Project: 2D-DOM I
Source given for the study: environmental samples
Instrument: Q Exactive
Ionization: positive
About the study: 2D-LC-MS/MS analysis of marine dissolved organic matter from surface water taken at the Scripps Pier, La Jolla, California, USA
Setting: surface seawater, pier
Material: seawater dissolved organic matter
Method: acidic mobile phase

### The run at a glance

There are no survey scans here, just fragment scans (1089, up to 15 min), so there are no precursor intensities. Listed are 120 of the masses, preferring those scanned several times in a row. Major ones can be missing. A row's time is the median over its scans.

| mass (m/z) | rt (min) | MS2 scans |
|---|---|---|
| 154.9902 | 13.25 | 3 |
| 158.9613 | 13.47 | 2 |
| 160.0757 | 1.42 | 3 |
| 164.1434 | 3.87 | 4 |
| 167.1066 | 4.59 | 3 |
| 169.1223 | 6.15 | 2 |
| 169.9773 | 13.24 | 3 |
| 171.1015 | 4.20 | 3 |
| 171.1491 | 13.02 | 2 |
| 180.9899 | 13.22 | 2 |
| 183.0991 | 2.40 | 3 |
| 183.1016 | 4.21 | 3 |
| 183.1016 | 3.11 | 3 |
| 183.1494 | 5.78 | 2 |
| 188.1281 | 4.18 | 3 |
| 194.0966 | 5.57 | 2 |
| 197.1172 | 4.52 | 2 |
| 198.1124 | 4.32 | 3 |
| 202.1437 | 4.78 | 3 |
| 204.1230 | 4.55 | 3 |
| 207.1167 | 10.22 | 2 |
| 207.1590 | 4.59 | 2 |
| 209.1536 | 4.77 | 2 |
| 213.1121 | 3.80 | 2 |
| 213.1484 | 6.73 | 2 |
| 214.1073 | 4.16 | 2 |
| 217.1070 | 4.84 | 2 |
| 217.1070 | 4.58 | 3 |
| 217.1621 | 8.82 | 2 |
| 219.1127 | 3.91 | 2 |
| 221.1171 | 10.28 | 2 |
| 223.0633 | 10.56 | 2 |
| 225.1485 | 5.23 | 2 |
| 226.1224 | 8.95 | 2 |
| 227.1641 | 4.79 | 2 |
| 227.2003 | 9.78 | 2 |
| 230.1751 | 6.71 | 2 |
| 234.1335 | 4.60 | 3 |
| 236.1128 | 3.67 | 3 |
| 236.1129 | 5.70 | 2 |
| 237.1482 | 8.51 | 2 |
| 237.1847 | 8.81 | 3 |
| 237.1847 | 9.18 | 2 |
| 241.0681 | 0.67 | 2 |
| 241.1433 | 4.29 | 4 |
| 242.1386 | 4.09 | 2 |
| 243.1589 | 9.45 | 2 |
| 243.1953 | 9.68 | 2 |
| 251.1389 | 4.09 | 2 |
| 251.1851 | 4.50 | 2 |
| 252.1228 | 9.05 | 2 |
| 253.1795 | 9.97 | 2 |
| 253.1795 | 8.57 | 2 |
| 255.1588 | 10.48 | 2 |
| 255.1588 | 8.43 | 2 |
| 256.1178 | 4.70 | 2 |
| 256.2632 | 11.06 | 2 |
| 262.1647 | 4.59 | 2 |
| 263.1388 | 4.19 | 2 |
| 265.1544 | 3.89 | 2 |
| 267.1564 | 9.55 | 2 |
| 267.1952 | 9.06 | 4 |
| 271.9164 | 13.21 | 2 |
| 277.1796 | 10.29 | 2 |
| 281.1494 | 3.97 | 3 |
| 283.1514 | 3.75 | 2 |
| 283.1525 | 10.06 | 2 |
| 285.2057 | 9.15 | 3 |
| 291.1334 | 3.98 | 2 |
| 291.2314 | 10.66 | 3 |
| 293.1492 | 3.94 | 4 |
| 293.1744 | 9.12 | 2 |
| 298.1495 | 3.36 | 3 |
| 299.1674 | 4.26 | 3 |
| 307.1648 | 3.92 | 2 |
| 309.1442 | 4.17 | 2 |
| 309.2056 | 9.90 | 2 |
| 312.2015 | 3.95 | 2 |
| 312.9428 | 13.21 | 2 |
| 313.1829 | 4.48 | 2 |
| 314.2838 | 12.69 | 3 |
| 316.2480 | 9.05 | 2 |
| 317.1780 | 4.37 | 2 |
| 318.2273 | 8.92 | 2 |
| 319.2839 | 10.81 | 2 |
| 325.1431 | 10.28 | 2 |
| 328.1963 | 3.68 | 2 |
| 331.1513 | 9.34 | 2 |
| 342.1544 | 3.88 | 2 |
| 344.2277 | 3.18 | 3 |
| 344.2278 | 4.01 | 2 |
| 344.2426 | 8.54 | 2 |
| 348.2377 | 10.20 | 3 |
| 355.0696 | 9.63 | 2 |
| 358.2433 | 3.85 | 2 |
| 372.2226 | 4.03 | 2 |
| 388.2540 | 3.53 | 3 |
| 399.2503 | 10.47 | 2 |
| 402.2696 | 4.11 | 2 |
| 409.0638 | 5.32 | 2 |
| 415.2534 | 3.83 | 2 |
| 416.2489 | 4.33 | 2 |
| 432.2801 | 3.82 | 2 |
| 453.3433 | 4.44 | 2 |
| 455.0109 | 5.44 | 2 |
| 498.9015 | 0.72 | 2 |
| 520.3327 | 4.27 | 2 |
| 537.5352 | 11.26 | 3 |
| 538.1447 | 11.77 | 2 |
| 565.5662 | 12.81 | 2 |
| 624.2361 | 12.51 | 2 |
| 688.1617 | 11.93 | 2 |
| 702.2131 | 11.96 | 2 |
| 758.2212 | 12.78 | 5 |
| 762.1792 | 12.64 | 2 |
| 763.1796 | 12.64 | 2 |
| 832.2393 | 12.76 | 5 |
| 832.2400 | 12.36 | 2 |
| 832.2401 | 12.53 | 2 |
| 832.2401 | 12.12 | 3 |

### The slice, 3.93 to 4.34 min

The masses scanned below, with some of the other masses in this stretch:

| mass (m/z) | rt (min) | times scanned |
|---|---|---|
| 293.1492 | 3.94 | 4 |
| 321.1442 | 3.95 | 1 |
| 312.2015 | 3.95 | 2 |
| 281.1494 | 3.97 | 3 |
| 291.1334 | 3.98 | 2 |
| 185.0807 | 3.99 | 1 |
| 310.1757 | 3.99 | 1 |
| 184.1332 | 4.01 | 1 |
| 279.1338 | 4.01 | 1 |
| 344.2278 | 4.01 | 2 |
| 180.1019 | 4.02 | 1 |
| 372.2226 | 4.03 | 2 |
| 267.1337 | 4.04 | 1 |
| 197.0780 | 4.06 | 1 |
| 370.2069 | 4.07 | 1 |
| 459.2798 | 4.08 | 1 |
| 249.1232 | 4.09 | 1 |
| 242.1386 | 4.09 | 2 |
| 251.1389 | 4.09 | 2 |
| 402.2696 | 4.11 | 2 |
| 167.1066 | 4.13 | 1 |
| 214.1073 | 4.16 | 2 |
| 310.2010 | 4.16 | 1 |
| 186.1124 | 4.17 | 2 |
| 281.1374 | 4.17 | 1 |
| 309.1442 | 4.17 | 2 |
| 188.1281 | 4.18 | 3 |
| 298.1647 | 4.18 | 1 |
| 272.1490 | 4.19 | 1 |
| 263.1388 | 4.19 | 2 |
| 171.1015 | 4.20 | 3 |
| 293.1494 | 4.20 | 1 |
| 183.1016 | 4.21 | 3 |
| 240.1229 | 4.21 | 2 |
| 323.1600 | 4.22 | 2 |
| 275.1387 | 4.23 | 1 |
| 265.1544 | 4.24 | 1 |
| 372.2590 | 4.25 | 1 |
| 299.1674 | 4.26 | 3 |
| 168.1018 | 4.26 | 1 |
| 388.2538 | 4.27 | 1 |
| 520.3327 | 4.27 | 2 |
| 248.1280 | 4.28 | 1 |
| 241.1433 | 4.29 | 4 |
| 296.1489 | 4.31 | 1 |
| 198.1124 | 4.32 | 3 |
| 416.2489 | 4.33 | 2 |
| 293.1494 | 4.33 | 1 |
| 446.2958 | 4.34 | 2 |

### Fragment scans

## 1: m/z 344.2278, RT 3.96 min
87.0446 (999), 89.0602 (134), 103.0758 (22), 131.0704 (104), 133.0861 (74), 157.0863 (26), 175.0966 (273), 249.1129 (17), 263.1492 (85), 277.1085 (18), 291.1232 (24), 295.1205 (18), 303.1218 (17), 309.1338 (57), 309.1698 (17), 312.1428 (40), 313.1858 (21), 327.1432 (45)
[M+NH4]+ of C14H30O8; best candidate, uncertain: heptaethylene glycol, OCCOCCOCCOCCOCCOCCOCCO. Estimated probability 0.67.
Assigned peaks:
  87.0446: C4H7O2+
  89.0602: C4H9O2+
  131.0704: C6H11O3+
  133.0861: C6H13O3+
  175.0966: C8H15O4+
  263.1492: C12H23O6+
Chance of each structure for C14H30O8 [M+NH4]+:
  0.67 heptaethylene glycol, OCCOCCOCCOCCOCCOCCOCCO
  0.33 other

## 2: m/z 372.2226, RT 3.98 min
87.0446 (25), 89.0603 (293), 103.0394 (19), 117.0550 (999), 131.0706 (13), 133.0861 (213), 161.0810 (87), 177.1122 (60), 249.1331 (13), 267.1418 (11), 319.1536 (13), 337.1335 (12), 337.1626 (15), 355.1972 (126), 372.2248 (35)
[M+NH4]+ of C15H30O9, probably COC(=O)COCCOCCOCCOCCOCCOCCO. Estimated probability 0.73.
Assigned peaks:
  89.0603: C4H9O2+
  117.0550: C5H9O3+
  133.0861: C6H13O3+
  161.0810: C7H13O4+
  177.1122: C8H17O4+
  355.1972: C15H31O9+ (loss of NH3)
  372.2248: C15H34NO9+ precursor
Chance of each structure for C15H30O9 [M+NH4]+:
  0.73 COC(=O)COCCOCCOCCOCCOCCOCCO
  0.05 O=C(O)CCOCCOCCOCCOCCOCCOCCO
  0.22 other

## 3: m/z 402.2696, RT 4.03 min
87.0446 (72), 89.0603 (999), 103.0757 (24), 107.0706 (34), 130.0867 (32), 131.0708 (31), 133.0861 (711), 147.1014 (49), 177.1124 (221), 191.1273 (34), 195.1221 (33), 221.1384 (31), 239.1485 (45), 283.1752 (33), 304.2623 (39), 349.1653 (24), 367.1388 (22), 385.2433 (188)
Ion C17H40NO9+, likely [M+NH4]+ of C17H36O9; structure open. Estimated probability 0.97.
Assigned peaks:
  87.0446: C4H7O2+
  89.0603: C4H9O2+
  133.0861: C6H13O3+
  147.1014: C7H15O3+
  177.1124: C8H17O4+
  239.1485: C10H23O6+
  385.2433: C17H37O9+ (loss of NH3)

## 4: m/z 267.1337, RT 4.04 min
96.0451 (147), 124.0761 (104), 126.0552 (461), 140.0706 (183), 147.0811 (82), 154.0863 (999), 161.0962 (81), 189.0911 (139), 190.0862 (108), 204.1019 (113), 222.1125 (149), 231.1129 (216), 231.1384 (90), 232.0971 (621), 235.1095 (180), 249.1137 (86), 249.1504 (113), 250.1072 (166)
Composition C13H19N2O4+; not identified further. Estimated probability 0.97.
Assigned peaks:
  96.0451: C5H6NO+
  124.0761: C7H10NO+
  126.0552: C6H8NO2+
  140.0706: C7H10NO2+
  147.0811: C10H11O+
  154.0863: C8H12NO2+
  161.0962: C11H13O+
  189.0911: C12H13O2+ (loss of CH6N2O2)
  190.0862: C11H12NO2+ (loss of C2H7NO2)
  204.1019: C12H14NO2+ (loss of CH5NO2)
  222.1125: C12H16NO3+ (loss of CH3NO)
  231.1129: C13H15N2O2+ (loss of 2 H2O)
  232.0971: C13H14NO3+ (loss of H2O + NH3)
  250.1072: C13H16NO4+ (loss of NH3)

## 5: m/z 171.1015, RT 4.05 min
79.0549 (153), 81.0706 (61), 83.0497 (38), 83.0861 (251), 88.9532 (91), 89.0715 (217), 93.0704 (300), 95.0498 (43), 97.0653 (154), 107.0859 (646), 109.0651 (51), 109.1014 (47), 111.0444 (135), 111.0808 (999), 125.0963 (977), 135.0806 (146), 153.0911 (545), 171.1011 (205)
Composition C9H15O3+; not identified further. Estimated probability 1.00.
Assigned peaks:
  79.0549: C6H7+ (loss of C3H8O3)
  81.0706: C6H9+ (loss of C3H6O3)
  83.0861: C6H11+ (loss of C3H4O3)
  93.0704: C7H9+ (loss of C2H6O3)
  95.0498: C6H7O+ (loss of C3H8O2)
  97.0653: C6H9O+ (loss of C3H6O2)
  107.0859: C8H11+ (loss of CH2O2 + H2O)
  109.0651: C7H9O+ (loss of C2H6O2)
  109.1014: C8H13+ (loss of CH2O3)
  111.0444: C6H7O2+ (loss of C3H8O)
  111.0808: C7H11O+ (loss of C2H4O2)
  125.0963: C8H13O+ (loss of CH2O2)
  135.0806: C9H11O+ (loss of 2 H2O)
  153.0911: C9H13O2+ (loss of H2O)
  171.1011: C9H15O3+ precursor

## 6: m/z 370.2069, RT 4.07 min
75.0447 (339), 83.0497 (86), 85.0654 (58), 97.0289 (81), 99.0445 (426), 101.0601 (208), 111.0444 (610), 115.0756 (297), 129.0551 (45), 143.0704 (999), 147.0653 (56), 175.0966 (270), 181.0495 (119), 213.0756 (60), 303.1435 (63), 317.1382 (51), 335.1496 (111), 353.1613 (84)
Ion formula probably C15H32NO9+. Estimated probability 0.56.
Assigned peaks:
  75.0447: C3H7O2+
  83.0497: C5H7O+
  85.0654: C5H9O+
  97.0289: C5H5O2+
  99.0445: C5H7O2+
  101.0601: C5H9O2+
  111.0444: C6H7O2+
  115.0756: C6H11O2+
  129.0551: C6H9O3+
  143.0704: C7H11O3+
  147.0653: C6H11O4+
  175.0966: C8H15O4+
  181.0495: C9H9O4+
  303.1435: C14H23O7+

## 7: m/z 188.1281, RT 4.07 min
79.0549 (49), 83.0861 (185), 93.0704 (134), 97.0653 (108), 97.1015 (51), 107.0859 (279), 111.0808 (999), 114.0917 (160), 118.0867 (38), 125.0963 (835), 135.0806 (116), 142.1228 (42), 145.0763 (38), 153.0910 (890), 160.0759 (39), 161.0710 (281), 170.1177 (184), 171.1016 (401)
Composition C9H18NO3+; not identified further. A better scan would help confirm this. Estimated probability 0.98.
Assigned peaks:
  79.0549: C6H7+
  83.0861: C6H11+
  93.0704: C7H9+
  97.0653: C6H9O+ (loss of C3H9NO2)
  97.1015: C7H13+ (loss of C2H5NO3)
  107.0859: C8H11+
  111.0808: C7H11O+ (loss of C2H7NO2)
  125.0963: C8H13O+ (loss of CH5NO2)
  135.0806: C9H11O+ (loss of 2 H2O + NH3)
  153.0910: C9H13O2+ (loss of H2O + NH3)
  170.1177: C9H16NO2+ (loss of H2O)
  171.1016: C9H15O3+ (loss of NH3)

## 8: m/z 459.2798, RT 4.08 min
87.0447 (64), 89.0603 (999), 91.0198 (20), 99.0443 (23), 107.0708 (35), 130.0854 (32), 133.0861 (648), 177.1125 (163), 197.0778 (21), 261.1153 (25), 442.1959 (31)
Composition C20H43O11+; not identified further. Estimated probability 0.99.
Assigned peaks:
  87.0447: C4H7O2+
  89.0603: C4H9O2+
  133.0861: C6H13O3+
  177.1125: C8H17O4+

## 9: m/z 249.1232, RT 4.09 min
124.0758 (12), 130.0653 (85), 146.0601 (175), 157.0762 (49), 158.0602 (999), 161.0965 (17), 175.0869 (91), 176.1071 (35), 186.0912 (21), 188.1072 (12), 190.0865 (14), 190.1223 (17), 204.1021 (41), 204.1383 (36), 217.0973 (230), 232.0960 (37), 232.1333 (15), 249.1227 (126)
Composition C13H17N2O3+; not identified further. Estimated probability 0.99.
Assigned peaks:
  130.0653: C9H8N+
  146.0601: C9H8NO+
  157.0762: C10H9N2+ (loss of C3H8O3)
  158.0602: C10H8NO+ (loss of C3H9NO2)
  175.0869: C10H11N2O+ (loss of C3H6O2)
  204.1021: C12H14NO2+ (loss of CH3NO)
  217.0973: C12H13N2O2+ (loss of CH4O)
  249.1227: C13H17N2O3+ precursor

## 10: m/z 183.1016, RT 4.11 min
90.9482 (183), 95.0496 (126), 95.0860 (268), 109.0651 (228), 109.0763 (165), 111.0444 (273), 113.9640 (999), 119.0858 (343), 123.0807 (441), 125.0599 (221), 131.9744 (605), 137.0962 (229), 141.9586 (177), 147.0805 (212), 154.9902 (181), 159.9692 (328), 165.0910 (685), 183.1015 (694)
Ion C10H15O3+, likely [M+H]+ of C10H14O3; structure open. Estimated probability 0.77.
Assigned peaks:
  95.0496: C6H7O+ (loss of C4H8O2)
  95.0860: C7H11+ (loss of C3H4O3)
  109.0651: C7H9O+ (loss of C3H6O2)
  111.0444: C6H7O2+ (loss of C4H8O)
  119.0858: C9H11+ (loss of CH2O2 + H2O)
  123.0807: C8H11O+ (loss of C2H4O2)
  125.0599: C7H9O2+ (loss of C3H6O)
  137.0962: C9H13O+ (loss of CH2O2)
  147.0805: C10H11O+ (loss of 2 H2O)
  165.0910: C10H13O2+ (loss of H2O)
  183.1015: C10H15O3+ precursor

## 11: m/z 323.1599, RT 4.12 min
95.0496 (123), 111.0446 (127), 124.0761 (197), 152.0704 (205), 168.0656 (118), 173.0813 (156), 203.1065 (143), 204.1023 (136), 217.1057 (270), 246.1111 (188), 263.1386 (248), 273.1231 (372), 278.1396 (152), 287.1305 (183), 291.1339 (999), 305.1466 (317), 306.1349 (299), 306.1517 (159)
Losses from the precursor: NH3 to 306.1349, CH4O to 291.1339, CH3NO to 278.1396, C2H4O2 to 263.1386. Fragments with one fitting formula: 173.0813 C8H13O4+, 168.0656 C8H10NO3+, 152.0704 C8H10NO2+, 124.0761 C7H10NO+, 111.0446 C6H7O2+, 95.0496 C6H7O+.

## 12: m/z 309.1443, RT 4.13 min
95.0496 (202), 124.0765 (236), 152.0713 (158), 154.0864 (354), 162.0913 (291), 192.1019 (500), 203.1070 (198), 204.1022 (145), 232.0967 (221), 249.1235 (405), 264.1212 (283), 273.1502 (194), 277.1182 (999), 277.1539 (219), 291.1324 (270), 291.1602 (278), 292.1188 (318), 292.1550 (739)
Losses from the precursor: NH3 to 292.1188, CH4O to 277.1182, C2H4O2 to 249.1235. Fragments with one fitting formula: 162.0913 C10H12NO+, 154.0864 C8H12NO2+, 152.0713 C8H10NO2+, 95.0496 C6H7O+.

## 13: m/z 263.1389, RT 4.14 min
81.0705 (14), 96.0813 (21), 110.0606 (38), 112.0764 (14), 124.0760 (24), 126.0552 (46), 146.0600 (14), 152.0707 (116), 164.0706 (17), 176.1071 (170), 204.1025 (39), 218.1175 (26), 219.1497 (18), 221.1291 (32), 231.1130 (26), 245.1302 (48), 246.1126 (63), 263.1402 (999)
Composition C14H19N2O3+; not identified further. Estimated probability 0.99.
Assigned peaks:
  81.0705: C6H9+
  96.0813: C6H10N+
  110.0606: C6H8NO+
  112.0764: C6H10NO+
  124.0760: C7H10NO+
  126.0552: C6H8NO2+
  146.0600: C9H8NO+
  152.0707: C8H10NO2+
  164.0706: C9H10NO2+ (loss of C5H9NO)
  176.1071: C11H14NO+ (loss of C3H5NO2)
  204.1025: C12H14NO2+ (loss of C2H5NO)
  218.1175: C13H16NO2+ (loss of CH3NO)
  219.1497: C13H19N2O+ (loss of CO2)
  221.1291: C12H17N2O2+ (loss of C2H2O)
  231.1130: C13H15N2O2+ (loss of CH4O)
  246.1126: C14H16NO3+ (loss of NH3)
  263.1402: C14H19N2O3+ precursor

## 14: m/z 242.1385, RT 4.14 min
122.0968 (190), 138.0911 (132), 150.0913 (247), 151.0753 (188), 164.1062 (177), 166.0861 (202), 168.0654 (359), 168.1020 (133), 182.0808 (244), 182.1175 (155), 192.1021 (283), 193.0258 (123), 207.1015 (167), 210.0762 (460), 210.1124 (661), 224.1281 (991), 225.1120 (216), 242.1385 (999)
Ion C12H20NO4+, likely [M+H]+ of C12H19NO4; structure open. Estimated probability 0.87.
Assigned peaks:
  122.0968: C8H12N+
  138.0911: C8H12NO+
  150.0913: C9H12NO+ (loss of C3H8O3)
  151.0753: C9H11O2+ (loss of C3H9NO2)
  166.0861: C9H12NO2+ (loss of C3H8O2)
  168.0654: C8H10NO3+ (loss of C4H10O)
  168.1020: C9H14NO2+ (loss of C3H6O2)
  182.0808: C9H12NO3+ (loss of C3H8O)
  182.1175: C10H16NO2+ (loss of C2H4O2)
  192.1021: C11H14NO2+
  207.1015: C12H15O3+ (loss of H2O + NH3)
  210.1124: C11H16NO3+ (loss of CH4O)
  224.1281: C12H18NO3+ (loss of H2O)
  225.1120: C12H17O4+ (loss of NH3)
  242.1385: C12H20NO4+ precursor

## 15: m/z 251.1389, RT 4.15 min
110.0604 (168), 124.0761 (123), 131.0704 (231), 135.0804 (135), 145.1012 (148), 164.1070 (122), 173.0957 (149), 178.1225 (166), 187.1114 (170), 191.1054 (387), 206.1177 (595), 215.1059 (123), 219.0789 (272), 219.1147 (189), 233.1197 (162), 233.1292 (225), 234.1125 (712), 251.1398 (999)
Composition C13H19N2O3+; not identified further. Estimated probability 0.99.
Assigned peaks:
  110.0604: C6H8NO+
  124.0761: C7H10NO+
  131.0704: C6H11O3+
  135.0804: C9H11O+
  145.1012: C11H13+
  164.1070: C10H14NO+ (loss of C3H5NO2)
  173.0957: C12H13O+ (loss of CH6N2O2)
  178.1225: C11H16NO+ (loss of C2H3NO2)
  206.1177: C12H16NO2+ (loss of CH3NO)
  233.1292: C13H17N2O2+ (loss of H2O)
  234.1125: C13H16NO3+ (loss of NH3)
  251.1398: C13H19N2O3+ precursor

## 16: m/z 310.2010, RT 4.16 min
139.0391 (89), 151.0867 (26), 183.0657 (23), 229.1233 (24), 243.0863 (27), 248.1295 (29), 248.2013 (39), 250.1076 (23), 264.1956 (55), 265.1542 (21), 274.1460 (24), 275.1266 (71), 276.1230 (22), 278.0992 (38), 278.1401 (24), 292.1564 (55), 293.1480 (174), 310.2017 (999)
Ion formula probably C17H28NO4+.

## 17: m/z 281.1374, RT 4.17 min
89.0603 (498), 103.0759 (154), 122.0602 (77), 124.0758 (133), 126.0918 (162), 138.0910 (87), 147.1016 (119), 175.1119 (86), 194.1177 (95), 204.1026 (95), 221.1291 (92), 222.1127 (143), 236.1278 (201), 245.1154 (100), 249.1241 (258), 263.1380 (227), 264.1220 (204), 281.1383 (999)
Fragments with one fitting formula: 147.1016 C7H15O3+, 126.0918 C7H12NO+, 124.0758 C7H10NO+, 122.0602 C7H8NO+, 103.0759 C5H11O2+, 89.0603 C4H9O2+.

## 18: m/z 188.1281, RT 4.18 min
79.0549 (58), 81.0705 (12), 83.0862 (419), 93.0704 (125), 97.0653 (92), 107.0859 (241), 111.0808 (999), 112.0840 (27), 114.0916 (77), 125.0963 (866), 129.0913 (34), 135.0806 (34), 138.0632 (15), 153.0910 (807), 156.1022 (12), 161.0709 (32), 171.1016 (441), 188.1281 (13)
Composition C9H18NO3+; not identified further. Estimated probability 1.00. Likely class: Lactones.
Assigned peaks:
  79.0549: C6H7+
  83.0862: C6H11+
  93.0704: C7H9+
  97.0653: C6H9O+ (loss of C3H9NO2)
  107.0859: C8H11+
  111.0808: C7H11O+ (loss of C2H7NO2)
  125.0963: C8H13O+ (loss of CH5NO2)
  153.0910: C9H13O2+ (loss of H2O + NH3)
  171.1016: C9H15O3+ (loss of NH3)
  188.1281: C9H18NO3+ precursor

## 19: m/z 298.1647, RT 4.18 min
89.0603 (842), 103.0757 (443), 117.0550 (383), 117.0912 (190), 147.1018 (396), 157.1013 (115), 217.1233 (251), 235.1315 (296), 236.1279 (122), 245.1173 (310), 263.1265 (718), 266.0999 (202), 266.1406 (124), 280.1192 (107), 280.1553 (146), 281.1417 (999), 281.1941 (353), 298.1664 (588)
Ion C15H24NO5+, likely [M+NH4]+ of C15H20O5; structure open. Estimated probability 0.96.
Assigned peaks:
  89.0603: C4H9O2+
  103.0757: C5H11O2+
  117.0550: C5H9O3+
  117.0912: C6H13O2+
  147.1018: C7H15O3+
  157.1013: C12H13+
  217.1233: C14H17O2+
  236.1279: C13H18NO3+ (loss of C2H6O2)
  245.1173: C15H17O3+ (loss of 2 H2O + NH3)
  280.1553: C15H22NO4+ (loss of H2O)
  298.1664: C15H24NO5+ precursor

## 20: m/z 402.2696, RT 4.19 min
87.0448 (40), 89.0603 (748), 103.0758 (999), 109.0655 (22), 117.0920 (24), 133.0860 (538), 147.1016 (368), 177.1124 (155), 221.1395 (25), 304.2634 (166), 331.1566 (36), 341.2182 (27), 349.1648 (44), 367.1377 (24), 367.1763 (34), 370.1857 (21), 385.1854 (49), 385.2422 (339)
[M+NH4]+ of C17H36O9, probably COCCOCCOCCOCCOCCOCCOCCOCCO. Estimated probability 0.75.
Assigned peaks:
  89.0603: C4H9O2+
  103.0758: C5H11O2+
  133.0860: C6H13O3+
  147.1016: C7H15O3+
  177.1124: C8H17O4+
Chance of each structure for C17H36O9 [M+NH4]+:
  0.75 COCCOCCOCCOCCOCCOCCOCCOCCO
  0.25 other

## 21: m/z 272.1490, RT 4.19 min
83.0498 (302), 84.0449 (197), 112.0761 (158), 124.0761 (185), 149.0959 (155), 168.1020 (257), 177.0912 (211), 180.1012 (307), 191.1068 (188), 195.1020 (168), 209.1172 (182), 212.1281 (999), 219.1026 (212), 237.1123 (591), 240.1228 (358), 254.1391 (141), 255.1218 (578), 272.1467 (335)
Composition C13H22NO5+; not identified further. Estimated probability 0.98.
Assigned peaks:
  83.0498: C5H7O+
  84.0449: C4H6NO+
  112.0761: C6H10NO+
  124.0761: C7H10NO+
  149.0959: C10H13O+
  168.1020: C9H14NO2+
  177.0912: C11H13O2+
  180.1012: C10H14NO2+ (loss of C3H8O3)
  191.1068: C12H15O2+
  195.1020: C11H15O3+ (loss of C2H7NO2)
  209.1172: C12H17O3+ (loss of CH5NO2)
  212.1281: C11H18NO3+ (loss of C2H4O2)
  219.1026: C13H15O3+ (loss of 2 H2O + NH3)
  237.1123: C13H17O4+ (loss of H2O + NH3)
  240.1228: C12H18NO4+ (loss of CH4O)
  254.1391: C13H20NO4+ (loss of H2O)
  272.1467: C13H22NO5+ precursor

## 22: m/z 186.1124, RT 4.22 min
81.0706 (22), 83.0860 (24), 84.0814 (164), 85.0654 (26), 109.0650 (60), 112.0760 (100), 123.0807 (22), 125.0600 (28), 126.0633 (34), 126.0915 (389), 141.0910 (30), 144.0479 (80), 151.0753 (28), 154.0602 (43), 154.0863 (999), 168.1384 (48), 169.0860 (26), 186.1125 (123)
Composition C9H16NO3+; not identified further. Estimated probability 1.00.
Assigned peaks:
  84.0814: C5H10N+
  109.0650: C7H9O+ (loss of C2H7NO2)
  112.0760: C6H10NO+ (loss of C3H6O2)
  126.0915: C7H12NO+ (loss of C2H4O2)
  154.0863: C8H12NO2+ (loss of CH4O)
  186.1125: C9H16NO3+ precursor

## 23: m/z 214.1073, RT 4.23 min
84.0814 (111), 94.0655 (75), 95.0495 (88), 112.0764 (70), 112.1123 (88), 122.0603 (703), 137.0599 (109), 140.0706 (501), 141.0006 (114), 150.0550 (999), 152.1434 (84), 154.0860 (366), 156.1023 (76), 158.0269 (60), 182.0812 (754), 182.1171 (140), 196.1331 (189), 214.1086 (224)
Composition C10H16NO4+; not identified further. Estimated probability 1.00.
Assigned peaks:
  84.0814: C5H10N+
  94.0655: C6H8N+
  95.0495: C6H7O+
  112.0764: C6H10NO+
  112.1123: C7H14N+
  122.0603: C7H8NO+ (loss of C3H8O3)
  137.0599: C8H9O2+ (loss of C2H7NO2)
  140.0706: C7H10NO2+ (loss of C3H6O2)
  150.0550: C8H8NO2+
  154.0860: C8H12NO2+ (loss of C2H4O2)
  156.1023: C8H14NO2+ (loss of C2H2O2)
  182.0812: C9H12NO3+ (loss of CH4O)
  214.1086: C10H16NO4+ precursor

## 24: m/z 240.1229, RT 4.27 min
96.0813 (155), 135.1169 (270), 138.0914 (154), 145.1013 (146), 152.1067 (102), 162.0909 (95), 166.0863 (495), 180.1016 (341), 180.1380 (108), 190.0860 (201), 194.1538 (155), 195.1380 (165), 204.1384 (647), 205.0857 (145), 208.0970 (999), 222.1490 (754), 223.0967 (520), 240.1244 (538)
Composition C12H18NO4+; not identified further. Estimated probability 1.00.
Assigned peaks:
  96.0813: C6H10N+
  135.1169: C10H15+
  138.0914: C8H12NO+
  145.1013: C11H13+ (loss of CH5NO4)
  152.1067: C9H14NO+ (loss of C3H4O3)
  162.0909: C10H12NO+ (loss of C2H6O3)
  166.0863: C9H12NO2+ (loss of C3H6O2)
  180.1016: C10H14NO2+ (loss of C2H4O2)
  190.0860: C11H12NO2+
  205.0857: C12H13O3+ (loss of H2O + NH3)
  208.0970: C11H14NO3+ (loss of CH4O)
  223.0967: C12H15O4+ (loss of NH3)
  240.1244: C12H18NO4+ precursor

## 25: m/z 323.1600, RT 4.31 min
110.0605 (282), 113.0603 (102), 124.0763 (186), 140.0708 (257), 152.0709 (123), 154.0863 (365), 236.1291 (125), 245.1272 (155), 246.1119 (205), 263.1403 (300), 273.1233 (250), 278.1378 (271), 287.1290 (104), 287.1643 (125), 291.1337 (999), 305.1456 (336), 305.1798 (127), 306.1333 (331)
Losses from the precursor: NH3 to 306.1333, CH4O to 291.1337, C2H4O2 to 263.1403. Fragments with one fitting formula: 154.0863 C8H12NO2+, 152.0709 C8H10NO2+, 140.0708 C7H10NO2+, 124.0763 C7H10NO+, 113.0603 C6H9O2+, 110.0605 C6H8NO+.

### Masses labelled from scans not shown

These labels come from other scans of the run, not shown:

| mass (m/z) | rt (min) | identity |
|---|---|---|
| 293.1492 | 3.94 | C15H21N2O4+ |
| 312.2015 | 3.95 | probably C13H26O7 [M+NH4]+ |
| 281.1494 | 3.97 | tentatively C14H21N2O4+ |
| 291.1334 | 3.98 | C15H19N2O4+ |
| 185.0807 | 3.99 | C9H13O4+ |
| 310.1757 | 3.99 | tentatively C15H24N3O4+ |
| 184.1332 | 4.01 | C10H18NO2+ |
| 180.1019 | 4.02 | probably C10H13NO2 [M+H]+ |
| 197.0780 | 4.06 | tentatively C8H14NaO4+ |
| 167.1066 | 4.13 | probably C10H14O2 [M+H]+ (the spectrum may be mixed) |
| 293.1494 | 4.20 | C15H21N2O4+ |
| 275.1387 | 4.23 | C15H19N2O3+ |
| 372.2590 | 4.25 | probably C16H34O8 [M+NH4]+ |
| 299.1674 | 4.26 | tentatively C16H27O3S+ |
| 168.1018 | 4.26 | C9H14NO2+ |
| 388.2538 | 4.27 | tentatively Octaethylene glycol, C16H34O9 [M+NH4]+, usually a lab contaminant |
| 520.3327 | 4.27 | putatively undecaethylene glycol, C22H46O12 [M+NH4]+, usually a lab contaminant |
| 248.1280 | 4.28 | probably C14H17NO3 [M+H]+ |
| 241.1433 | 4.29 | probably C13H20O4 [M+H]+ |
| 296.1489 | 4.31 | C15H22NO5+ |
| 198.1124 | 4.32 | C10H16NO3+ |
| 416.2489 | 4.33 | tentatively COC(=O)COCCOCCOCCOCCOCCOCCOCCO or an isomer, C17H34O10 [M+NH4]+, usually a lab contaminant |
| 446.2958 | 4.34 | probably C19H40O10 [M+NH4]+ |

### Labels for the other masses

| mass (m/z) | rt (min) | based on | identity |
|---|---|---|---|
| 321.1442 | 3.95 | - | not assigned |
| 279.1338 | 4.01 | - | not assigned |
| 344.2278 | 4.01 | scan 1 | tentatively heptaethylene glycol, C14H30O8 [M+NH4]+, usually a lab contaminant |
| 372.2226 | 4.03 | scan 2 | likely COC(=O)COCCOCCOCCOCCOCCOCCO, C15H30O9 [M+NH4]+, usually a lab contaminant |
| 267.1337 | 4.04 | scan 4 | C13H19N2O4+ |
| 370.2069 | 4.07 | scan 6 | tentatively C15H32NO9+ |
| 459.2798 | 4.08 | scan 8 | C20H43O11+ |
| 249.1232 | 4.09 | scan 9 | C13H17N2O3+ |
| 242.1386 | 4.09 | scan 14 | probably C12H19NO4 [M+H]+ |
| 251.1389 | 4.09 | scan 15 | C13H19N2O3+ |
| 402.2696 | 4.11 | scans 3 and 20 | likely COCCOCCOCCOCCOCCOCCOCCOCCO, C17H36O9 [M+NH4]+, usually a lab contaminant |
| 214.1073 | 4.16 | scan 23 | C10H16NO4+ |
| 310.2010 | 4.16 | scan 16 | tentatively C17H28NO4+ |
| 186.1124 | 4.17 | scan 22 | C9H16NO3+ |
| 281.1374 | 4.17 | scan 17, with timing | probably [M+H]+ of the molecule that gives 298.1647 (C15H20O5) |
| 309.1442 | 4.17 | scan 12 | not assigned |
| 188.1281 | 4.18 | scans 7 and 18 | probably C9H18NO3+ |
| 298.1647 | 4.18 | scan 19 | probably C15H20O5 [M+NH4]+ |
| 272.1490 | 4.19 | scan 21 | C13H22NO5+ |
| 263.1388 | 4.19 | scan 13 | C14H19N2O3+ |
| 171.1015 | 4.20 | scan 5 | C9H15O3+ |
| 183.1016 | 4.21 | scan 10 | probably C10H14O3 [M+H]+ |
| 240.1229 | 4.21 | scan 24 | C12H18NO4+ |
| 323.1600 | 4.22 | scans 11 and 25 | not assigned |
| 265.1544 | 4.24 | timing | probably [M+NH4]+ of the molecule that gives 248.1280 (C14H17NO3) |
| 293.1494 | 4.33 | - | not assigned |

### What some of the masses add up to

- At 4.18 min, 2 masses probably come from one molecule, C15H20O5: 298.1647 [M+NH4]+ and 281.1374 [M+H]+.
- At 4.28 min, 2 masses probably come from one molecule, C14H17NO3: 248.1280 [M+H]+ and 265.1544 [M+NH4]+.